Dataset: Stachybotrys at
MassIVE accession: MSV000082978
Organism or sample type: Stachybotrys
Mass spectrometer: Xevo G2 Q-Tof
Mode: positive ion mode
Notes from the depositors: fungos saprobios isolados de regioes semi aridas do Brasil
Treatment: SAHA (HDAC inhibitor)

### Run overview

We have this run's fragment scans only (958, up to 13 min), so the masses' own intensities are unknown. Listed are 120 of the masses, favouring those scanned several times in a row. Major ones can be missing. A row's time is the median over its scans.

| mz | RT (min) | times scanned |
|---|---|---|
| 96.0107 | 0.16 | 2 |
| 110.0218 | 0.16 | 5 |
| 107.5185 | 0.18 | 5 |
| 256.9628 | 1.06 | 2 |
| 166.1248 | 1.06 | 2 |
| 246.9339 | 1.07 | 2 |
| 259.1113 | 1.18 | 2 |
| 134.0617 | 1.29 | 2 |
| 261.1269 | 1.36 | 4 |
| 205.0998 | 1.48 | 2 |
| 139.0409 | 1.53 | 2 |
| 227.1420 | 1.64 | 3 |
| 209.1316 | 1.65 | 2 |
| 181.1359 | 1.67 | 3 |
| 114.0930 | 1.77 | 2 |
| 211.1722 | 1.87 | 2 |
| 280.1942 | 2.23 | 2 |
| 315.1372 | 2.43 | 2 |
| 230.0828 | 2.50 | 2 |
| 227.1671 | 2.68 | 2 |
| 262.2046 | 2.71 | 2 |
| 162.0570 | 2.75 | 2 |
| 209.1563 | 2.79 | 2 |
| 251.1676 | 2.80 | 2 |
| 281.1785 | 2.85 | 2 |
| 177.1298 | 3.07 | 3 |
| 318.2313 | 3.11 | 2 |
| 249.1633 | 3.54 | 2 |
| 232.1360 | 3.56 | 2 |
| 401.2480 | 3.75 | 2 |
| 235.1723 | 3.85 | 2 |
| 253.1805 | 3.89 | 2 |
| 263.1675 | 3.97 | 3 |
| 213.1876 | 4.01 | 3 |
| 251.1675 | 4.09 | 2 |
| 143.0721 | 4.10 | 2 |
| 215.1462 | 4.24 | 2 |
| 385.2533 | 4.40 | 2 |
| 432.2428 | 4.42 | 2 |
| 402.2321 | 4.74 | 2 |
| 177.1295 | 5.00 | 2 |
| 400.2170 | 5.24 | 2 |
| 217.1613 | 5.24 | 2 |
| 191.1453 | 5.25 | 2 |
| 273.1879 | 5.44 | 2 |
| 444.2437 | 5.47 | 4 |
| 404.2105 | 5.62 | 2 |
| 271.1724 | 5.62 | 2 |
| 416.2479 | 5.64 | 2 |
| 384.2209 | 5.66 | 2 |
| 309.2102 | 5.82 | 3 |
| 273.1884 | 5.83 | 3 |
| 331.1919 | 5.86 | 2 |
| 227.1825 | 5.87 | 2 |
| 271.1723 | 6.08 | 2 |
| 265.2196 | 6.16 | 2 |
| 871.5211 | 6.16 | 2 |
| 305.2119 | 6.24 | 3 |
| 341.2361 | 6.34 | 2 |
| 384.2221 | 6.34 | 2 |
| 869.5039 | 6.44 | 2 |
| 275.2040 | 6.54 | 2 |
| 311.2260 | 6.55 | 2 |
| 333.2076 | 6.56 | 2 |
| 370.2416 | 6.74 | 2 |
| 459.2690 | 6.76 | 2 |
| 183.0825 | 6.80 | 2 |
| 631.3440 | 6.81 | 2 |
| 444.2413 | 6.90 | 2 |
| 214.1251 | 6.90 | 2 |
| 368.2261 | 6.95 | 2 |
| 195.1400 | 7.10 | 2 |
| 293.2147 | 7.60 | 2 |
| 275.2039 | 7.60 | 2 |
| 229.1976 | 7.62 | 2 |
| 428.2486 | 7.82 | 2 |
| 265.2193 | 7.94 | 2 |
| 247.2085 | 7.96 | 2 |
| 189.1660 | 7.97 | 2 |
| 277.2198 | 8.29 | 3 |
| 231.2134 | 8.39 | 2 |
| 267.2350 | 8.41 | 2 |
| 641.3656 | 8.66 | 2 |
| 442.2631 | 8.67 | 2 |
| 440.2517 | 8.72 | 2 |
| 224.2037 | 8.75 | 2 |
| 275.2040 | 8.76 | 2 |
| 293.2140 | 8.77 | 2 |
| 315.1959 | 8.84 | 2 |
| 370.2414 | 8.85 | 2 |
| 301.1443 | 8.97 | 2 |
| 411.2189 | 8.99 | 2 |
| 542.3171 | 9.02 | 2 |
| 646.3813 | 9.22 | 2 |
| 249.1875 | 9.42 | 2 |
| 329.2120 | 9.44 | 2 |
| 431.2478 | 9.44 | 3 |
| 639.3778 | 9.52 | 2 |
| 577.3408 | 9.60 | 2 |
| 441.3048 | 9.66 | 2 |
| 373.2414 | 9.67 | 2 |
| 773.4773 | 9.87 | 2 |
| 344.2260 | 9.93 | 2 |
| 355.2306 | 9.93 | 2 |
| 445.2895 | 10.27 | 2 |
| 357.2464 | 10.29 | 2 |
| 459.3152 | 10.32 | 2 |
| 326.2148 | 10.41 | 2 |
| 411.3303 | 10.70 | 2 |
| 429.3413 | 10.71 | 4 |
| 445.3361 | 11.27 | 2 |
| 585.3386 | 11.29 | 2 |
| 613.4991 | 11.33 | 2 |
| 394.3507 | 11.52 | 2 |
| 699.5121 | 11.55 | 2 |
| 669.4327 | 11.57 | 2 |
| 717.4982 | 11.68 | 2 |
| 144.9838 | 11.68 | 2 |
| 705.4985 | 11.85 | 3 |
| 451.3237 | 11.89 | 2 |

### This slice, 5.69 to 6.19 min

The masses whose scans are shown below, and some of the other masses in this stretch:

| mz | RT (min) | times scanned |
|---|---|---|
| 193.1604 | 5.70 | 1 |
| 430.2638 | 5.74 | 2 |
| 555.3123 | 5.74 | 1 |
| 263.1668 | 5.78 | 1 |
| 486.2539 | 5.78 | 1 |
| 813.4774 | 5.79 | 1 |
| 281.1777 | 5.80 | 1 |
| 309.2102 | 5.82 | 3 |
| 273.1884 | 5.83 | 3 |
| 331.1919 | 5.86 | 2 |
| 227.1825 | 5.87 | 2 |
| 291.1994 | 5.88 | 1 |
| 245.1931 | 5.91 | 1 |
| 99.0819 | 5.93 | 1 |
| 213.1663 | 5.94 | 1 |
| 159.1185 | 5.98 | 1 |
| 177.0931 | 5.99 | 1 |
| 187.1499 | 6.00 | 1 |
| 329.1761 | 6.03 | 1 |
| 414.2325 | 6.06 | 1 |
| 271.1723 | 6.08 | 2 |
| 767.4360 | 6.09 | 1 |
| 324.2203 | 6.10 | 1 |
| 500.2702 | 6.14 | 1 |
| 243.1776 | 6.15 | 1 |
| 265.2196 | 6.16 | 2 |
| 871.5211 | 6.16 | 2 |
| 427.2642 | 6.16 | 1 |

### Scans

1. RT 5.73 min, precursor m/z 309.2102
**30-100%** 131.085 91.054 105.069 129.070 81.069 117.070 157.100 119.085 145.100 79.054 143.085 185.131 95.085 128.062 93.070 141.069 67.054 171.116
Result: Ion formula probably C18H29O4+. (p = 0.63).
Annotated peaks: m/z 67.054 C5H7+; m/z 79.054 C6H7+; m/z 81.069 C6H9+; m/z 91.054 C7H7+; m/z 93.070 C7H9+; m/z 95.085 C7H11+; m/z 105.069 C8H9+; m/z 117.070 C9H9+; m/z 119.085 C9H11+; m/z 128.062 C10H8+•; m/z 129.070 C10H9+; m/z 131.085 C10H11+; m/z 141.069 C11H9+; m/z 143.085 C11H11+; m/z 145.100 C11H13+; m/z 157.100 C12H13+

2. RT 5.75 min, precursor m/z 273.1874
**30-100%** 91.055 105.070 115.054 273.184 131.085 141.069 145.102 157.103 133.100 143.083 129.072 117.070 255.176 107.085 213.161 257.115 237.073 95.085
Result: Ion formula C18H25O2+; adduct and structure open. (p = 0.99).
Annotated peaks: m/z 91.055 C7H7+; m/z 95.085 C7H11+; m/z 105.070 C8H9+; m/z 107.085 C8H11+; m/z 115.054 C9H7+; m/z 117.070 C9H9+; m/z 131.085 C10H11+; m/z 141.069 C11H9+; m/z 145.102 C11H13+; m/z 273.184 C18H25O2+ precursor

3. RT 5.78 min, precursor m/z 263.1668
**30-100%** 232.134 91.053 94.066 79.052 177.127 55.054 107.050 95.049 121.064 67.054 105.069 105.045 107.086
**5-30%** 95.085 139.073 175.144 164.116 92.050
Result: Ion formula C16H23O3+; adduct and structure open. (p = 0.96).
Annotated peaks: m/z 55.054 C4H7+; m/z 67.054 C5H7+; m/z 91.053 C7H7+; m/z 95.049 C6H7O+; m/z 95.085 C7H11+; m/z 105.069 C8H9+; m/z 107.050 C7H7O+; m/z 107.086 C8H11+; m/z 121.064 C8H9O+; m/z 177.127 C12H17O+

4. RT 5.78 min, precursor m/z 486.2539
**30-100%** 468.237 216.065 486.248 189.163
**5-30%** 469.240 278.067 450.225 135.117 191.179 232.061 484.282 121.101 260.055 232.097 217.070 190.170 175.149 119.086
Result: C27H36NO7+; most likely C27H35NO7 as [M+H]+. No structure assigned. (p = 0.84).
Annotated peaks: m/z 119.086 C9H11+; m/z 135.117 C10H15+; m/z 175.149 C13H19+; m/z 189.163 C14H21+; m/z 191.179 C14H23+; m/z 216.065 C12H10NO3+; m/z 232.061 C12H10NO4+; m/z 232.097 C13H14NO3+; m/z 260.055 C13H10NO5+; m/z 278.067 C13H12NO6+; m/z 450.225 C27H32NO5+; m/z 468.237 C27H34NO6+; m/z 486.248 C27H36NO7+ precursor
Possible structures for C27H35NO7 [M+H]+ (probability): CC(=O)C(C(=O)O)N1Cc2c(cc(O)c3c2OC2(C3)C(C)CCC3C(C)(C)C(O)CCC32C)C1=O (in silico) 13%; other 87%

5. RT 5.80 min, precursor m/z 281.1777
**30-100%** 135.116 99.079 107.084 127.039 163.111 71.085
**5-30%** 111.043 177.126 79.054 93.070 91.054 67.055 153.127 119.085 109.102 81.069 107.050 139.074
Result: Ion formula C16H25O4+; adduct and structure open. (p = 1.00).
Annotated peaks: m/z 67.055 C5H7+; m/z 71.085 C5H11+; m/z 79.054 C6H7+; m/z 81.069 C6H9+; m/z 91.054 C7H7+; m/z 93.070 C7H9+; m/z 99.079 C6H11O+; m/z 107.050 C7H7O+; m/z 109.102 C8H13+; m/z 111.043 C6H7O2+; m/z 119.085 C9H11+; m/z 127.039 C6H7O3+; m/z 135.116 C10H15+; m/z 139.074 C8H11O2+; m/z 153.127 C10H17O+; m/z 163.111 C11H15O+
Possible structures for C16H24O4 [M+H]+ (probability): CC1CCCC=CC2CC(O)CC2C(O)C=CC(=O)O1 17%; other 83%

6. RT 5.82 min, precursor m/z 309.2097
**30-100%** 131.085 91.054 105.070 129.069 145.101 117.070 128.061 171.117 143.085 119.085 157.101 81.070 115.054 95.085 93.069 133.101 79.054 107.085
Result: Ion formula probably C18H29O4+. (p = 0.63).
Annotated peaks: m/z 79.054 C6H7+; m/z 81.070 C6H9+; m/z 91.054 C7H7+; m/z 93.069 C7H9+; m/z 95.085 C7H11+; m/z 105.070 C8H9+; m/z 107.085 C8H11+; m/z 115.054 C9H7+; m/z 117.070 C9H9+; m/z 119.085 C9H11+; m/z 128.061 C10H8+•; m/z 129.069 C10H9+; m/z 131.085 C10H11+; m/z 143.085 C11H11+; m/z 145.101 C11H13+; m/z 157.101 C12H13+

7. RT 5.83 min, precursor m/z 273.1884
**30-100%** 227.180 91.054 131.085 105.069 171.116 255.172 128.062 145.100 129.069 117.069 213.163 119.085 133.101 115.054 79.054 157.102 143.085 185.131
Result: Ion formula C18H25O2+; adduct and structure open. (p = 0.99).
Annotated peaks: m/z 79.054 C6H7+; m/z 91.054 C7H7+; m/z 105.069 C8H9+; m/z 115.054 C9H7+; m/z 117.069 C9H9+; m/z 119.085 C9H11+; m/z 128.062 C10H8+•; m/z 129.069 C10H9+; m/z 131.085 C10H11+; m/z 143.085 C11H11+; m/z 145.100 C11H13+; m/z 157.102 C12H13+; m/z 171.116 C13H15+; m/z 185.131 C14H17+; m/z 213.163 C16H21+; m/z 227.180 C17H23+; m/z 255.172 C18H23O+

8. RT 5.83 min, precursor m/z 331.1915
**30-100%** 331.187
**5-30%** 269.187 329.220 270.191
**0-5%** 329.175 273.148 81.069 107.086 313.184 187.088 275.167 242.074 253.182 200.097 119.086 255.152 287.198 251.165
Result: Ion formula probably C20H27O4+. A better scan would help confirm this.

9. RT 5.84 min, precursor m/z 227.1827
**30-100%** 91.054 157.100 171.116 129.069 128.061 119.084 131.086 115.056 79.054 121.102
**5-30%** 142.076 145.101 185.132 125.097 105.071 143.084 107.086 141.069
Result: Ion formula C17H23+; adduct and structure open. A better scan would help confirm this. (p = 0.97).
Annotated peaks: m/z 79.054 C6H7+; m/z 91.054 C7H7+; m/z 105.071 C8H9+; m/z 107.086 C8H11+; m/z 119.084 C9H11+; m/z 128.061 C10H8+•; m/z 129.069 C10H9+; m/z 131.086 C10H11+; m/z 141.069 C11H9+; m/z 145.101 C11H13+; m/z 157.100 C12H13+; m/z 171.116 C13H15+; m/z 185.132 C14H17+

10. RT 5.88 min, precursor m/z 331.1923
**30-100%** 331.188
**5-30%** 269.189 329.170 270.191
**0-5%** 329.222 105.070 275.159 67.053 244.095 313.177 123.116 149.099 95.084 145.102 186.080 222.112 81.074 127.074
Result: Ion formula probably C20H27O4+. (p = 0.84).
Annotated peaks: m/z 67.053 C5H7+; m/z 105.070 C8H9+; m/z 123.116 C9H15+; m/z 127.074 C7H11O2+; m/z 269.189 C19H25O+; m/z 313.177 C20H25O3+; m/z 331.188 C20H27O4+ precursor

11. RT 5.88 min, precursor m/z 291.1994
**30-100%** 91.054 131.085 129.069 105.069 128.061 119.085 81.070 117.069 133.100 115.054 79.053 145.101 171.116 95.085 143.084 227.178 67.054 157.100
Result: Ion formula C18H27O3+; adduct and structure open. (p = 1.00).
Annotated peaks: m/z 67.054 C5H7+; m/z 79.053 C6H7+; m/z 81.070 C6H9+; m/z 91.054 C7H7+; m/z 95.085 C7H11+; m/z 105.069 C8H9+; m/z 115.054 C9H7+; m/z 117.069 C9H9+; m/z 119.085 C9H11+; m/z 128.061 C10H8+•; m/z 129.069 C10H9+; m/z 131.085 C10H11+; m/z 143.084 C11H11+; m/z 145.101 C11H13+; m/z 157.100 C12H13+; m/z 171.116 C13H15+; m/z 227.178 C17H23+

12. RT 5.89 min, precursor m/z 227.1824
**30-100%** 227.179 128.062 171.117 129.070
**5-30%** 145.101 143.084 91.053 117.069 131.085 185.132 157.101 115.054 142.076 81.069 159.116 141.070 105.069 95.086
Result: Ion formula probably C17H23+. (p = 0.85).
Annotated peaks: m/z 81.069 C6H9+; m/z 91.053 C7H7+; m/z 95.086 C7H11+; m/z 105.069 C8H9+; m/z 115.054 C9H7+; m/z 117.069 C9H9+; m/z 128.062 C10H8+•; m/z 129.070 C10H9+; m/z 131.085 C10H11+; m/z 141.070 C11H9+; m/z 145.101 C11H13+; m/z 157.101 C12H13+; m/z 159.116 C12H15+; m/z 171.117 C13H15+; m/z 185.132 C14H17+; m/z 227.179 C17H23+ precursor

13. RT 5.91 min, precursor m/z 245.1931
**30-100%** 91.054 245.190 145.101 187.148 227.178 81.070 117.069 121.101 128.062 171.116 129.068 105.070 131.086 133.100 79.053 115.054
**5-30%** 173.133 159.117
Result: Ion formula C17H25O+; adduct and structure open. (p = 1.00).
Annotated peaks: m/z 79.053 C6H7+; m/z 81.070 C6H9+; m/z 91.054 C7H7+; m/z 105.070 C8H9+; m/z 115.054 C9H7+; m/z 117.069 C9H9+; m/z 128.062 C10H8+•; m/z 131.086 C10H11+; m/z 145.101 C11H13+; m/z 159.117 C12H15+; m/z 171.116 C13H15+; m/z 173.133 C13H17+; m/z 187.148 C14H19+; m/z 227.178 C17H23+; m/z 245.190 C17H25O+ precursor

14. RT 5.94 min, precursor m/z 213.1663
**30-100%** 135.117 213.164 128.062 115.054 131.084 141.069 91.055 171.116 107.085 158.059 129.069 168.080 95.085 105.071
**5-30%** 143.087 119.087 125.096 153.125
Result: Ion formula probably C16H21+. (p = 0.73).
Annotated peaks: m/z 91.055 C7H7+; m/z 95.085 C7H11+; m/z 105.071 C8H9+; m/z 107.085 C8H11+; m/z 115.054 C9H7+; m/z 128.062 C10H8+•; m/z 129.069 C10H9+; m/z 135.117 C10H15+; m/z 141.069 C11H9+; m/z 171.116 C13H15+; m/z 213.164 C16H21+ precursor

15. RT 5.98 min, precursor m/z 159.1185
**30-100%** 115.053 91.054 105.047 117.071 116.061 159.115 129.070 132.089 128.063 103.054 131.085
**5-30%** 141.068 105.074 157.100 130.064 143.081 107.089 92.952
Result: Ion formula C12H15+; adduct and structure open.

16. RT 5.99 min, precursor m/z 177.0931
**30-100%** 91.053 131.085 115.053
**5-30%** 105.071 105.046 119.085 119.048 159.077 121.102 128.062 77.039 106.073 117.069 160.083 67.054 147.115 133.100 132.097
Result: Ion formula C11H13O2+; adduct and structure open. (p = 0.99).
Annotated peaks: m/z 67.054 C5H7+; m/z 77.039 C6H5+; m/z 91.053 C7H7+; m/z 105.071 C8H9+; m/z 115.053 C9H7+; m/z 117.069 C9H9+; m/z 119.048 C8H7O+; m/z 119.085 C9H11+; m/z 128.062 C10H8+•; m/z 131.085 C10H11+

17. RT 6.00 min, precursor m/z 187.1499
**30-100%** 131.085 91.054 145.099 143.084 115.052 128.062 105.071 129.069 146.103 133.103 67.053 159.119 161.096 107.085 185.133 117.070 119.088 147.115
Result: Precursor loses C4H8 to 131.085. By mass alone: 117.070 C9H9+, 105.071 C8H9+.

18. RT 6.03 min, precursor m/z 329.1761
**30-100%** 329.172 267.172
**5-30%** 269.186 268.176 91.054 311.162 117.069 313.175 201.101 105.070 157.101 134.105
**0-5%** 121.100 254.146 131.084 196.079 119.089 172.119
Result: Ion formula probably C18H26NaO4+. This ion alone may not settle the call. (p = 0.64).
Annotated peaks: m/z 91.054 C7H7+; m/z 105.070 C8H9+; m/z 117.069 C9H9+; m/z 131.084 C10H11+; m/z 157.101 C12H13+; m/z 267.172 C17H24NaO+; m/z 311.162 C18H24NaO3+; m/z 329.172 C18H26NaO4+ precursor

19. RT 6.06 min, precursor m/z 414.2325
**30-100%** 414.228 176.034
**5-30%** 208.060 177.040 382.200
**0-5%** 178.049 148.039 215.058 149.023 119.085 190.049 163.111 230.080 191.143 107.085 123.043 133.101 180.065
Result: C24H32NO5+; most likely C24H31NO5 as [M+H]+. No structure assigned. (p = 0.97). Class: Isoindoles and derivatives.
Annotated peaks: m/z 107.085 C8H11+; m/z 119.085 C9H11+; m/z 123.043 C7H7O2+; m/z 148.039 C8H6NO2+; m/z 149.023 C8H5O3+; m/z 163.111 C11H15O+; m/z 176.034 C9H6NO3+; m/z 178.049 C9H8NO3+; m/z 180.065 C9H10NO3+; m/z 190.049 C10H8NO3+; m/z 191.143 C13H19O+; m/z 208.060 C10H10NO4+; m/z 230.080 C13H12NO3+; m/z 382.200 C23H28NO4+; m/z 414.228 C24H32NO5+ precursor

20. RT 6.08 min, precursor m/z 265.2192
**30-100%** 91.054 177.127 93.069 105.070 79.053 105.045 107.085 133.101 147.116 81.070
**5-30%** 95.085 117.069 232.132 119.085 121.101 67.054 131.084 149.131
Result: Ion formula C17H29O2+; adduct and structure open. (p = 0.99).
Annotated peaks: m/z 67.054 C5H7+; m/z 79.053 C6H7+; m/z 81.070 C6H9+; m/z 91.054 C7H7+; m/z 93.069 C7H9+; m/z 95.085 C7H11+; m/z 105.070 C8H9+; m/z 107.085 C8H11+; m/z 117.069 C9H9+; m/z 119.085 C9H11+; m/z 147.116 C11H15+; m/z 177.127 C12H17O+

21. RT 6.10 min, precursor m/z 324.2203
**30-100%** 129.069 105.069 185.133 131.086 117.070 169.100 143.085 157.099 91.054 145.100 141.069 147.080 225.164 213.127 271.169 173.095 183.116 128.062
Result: Ion formula probably C18H30NO4+. (p = 0.73).
Annotated peaks: m/z 91.054 C7H7+; m/z 105.069 C8H9+; m/z 117.070 C9H9+; m/z 128.062 C10H8+•; m/z 129.069 C10H9+; m/z 131.086 C10H11+; m/z 141.069 C11H9+; m/z 143.085 C11H11+; m/z 145.100 C11H13+; m/z 147.080 C10H11O+; m/z 169.100 C13H13+; m/z 173.095 C12H13O+; m/z 213.127 C15H17O+; m/z 225.164 C17H21+; m/z 271.169 C18H23O2+

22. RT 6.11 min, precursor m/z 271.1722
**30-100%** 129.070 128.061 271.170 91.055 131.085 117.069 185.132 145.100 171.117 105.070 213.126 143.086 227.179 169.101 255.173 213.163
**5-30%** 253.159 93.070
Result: Ion formula C18H23O2+; adduct and structure open. (p = 1.00).
Annotated peaks: m/z 91.055 C7H7+; m/z 93.070 C7H9+; m/z 105.070 C8H9+; m/z 117.069 C9H9+; m/z 128.061 C10H8+•; m/z 129.070 C10H9+; m/z 131.085 C10H11+; m/z 143.086 C11H11+; m/z 169.101 C13H13+; m/z 171.117 C13H15+; m/z 185.132 C14H17+; m/z 213.126 C15H17O+; m/z 213.163 C16H21+; m/z 227.179 C17H23+; m/z 253.159 C18H21O+; m/z 271.170 C18H23O2+ precursor

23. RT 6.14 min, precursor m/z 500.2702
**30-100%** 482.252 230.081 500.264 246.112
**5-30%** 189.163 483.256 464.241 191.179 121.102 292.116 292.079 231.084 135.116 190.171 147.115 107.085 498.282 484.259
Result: Ion formula probably C28H38NO7+. (p = 0.83).
Annotated peaks: m/z 107.085 C8H11+; m/z 135.116 C10H15+; m/z 147.115 C11H15+; m/z 189.163 C14H21+; m/z 190.171 C14H22+•; m/z 191.179 C14H23+; m/z 230.081 C13H12NO3+; m/z 246.112 C14H16NO3+; m/z 292.079 C14H14NO6+; m/z 292.116 C15H18NO5+; m/z 464.241 C28H34NO5+; m/z 482.252 C28H36NO6+; m/z 500.264 C28H38NO7+ precursor

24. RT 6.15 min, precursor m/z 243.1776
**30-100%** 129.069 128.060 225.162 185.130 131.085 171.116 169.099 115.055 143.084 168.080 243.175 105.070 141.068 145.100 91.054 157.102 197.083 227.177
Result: Ion formula probably C17H23O+.

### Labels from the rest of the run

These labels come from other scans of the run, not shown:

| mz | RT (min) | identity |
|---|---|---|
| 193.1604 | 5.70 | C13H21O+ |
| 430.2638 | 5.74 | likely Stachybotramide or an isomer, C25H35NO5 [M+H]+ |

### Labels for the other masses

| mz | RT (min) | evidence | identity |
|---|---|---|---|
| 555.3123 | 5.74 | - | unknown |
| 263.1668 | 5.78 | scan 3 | C16H23O3+ |
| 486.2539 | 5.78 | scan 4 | probably C27H35NO7 [M+H]+ |
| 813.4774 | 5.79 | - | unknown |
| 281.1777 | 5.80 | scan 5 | C16H25O4+ |
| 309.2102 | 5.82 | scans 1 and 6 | tentatively C18H29O4+ |
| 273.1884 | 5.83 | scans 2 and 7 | C18H25O2+ |
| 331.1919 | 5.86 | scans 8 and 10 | tentatively C20H27O4+ |
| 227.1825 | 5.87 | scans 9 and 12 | probably C17H23+ |
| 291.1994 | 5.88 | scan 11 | C18H27O3+ |
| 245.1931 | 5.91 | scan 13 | C17H25O+ |
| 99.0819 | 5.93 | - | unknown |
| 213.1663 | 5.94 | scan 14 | tentatively C16H21+ |
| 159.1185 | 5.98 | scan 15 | probably C12H15+ |
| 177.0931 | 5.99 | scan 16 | C11H13O2+ |
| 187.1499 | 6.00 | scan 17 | unknown |
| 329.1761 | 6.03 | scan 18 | tentatively C18H26NaO4+ |
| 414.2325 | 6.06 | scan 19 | probably C24H31NO5 [M+H]+ |
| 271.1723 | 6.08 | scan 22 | C18H23O2+ |
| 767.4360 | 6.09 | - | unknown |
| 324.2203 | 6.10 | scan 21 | tentatively C18H30NO4+ |
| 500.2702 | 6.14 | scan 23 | tentatively C28H38NO7+ |
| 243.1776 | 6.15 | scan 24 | tentatively C17H23O+ |
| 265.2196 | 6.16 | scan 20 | C17H29O2+ |
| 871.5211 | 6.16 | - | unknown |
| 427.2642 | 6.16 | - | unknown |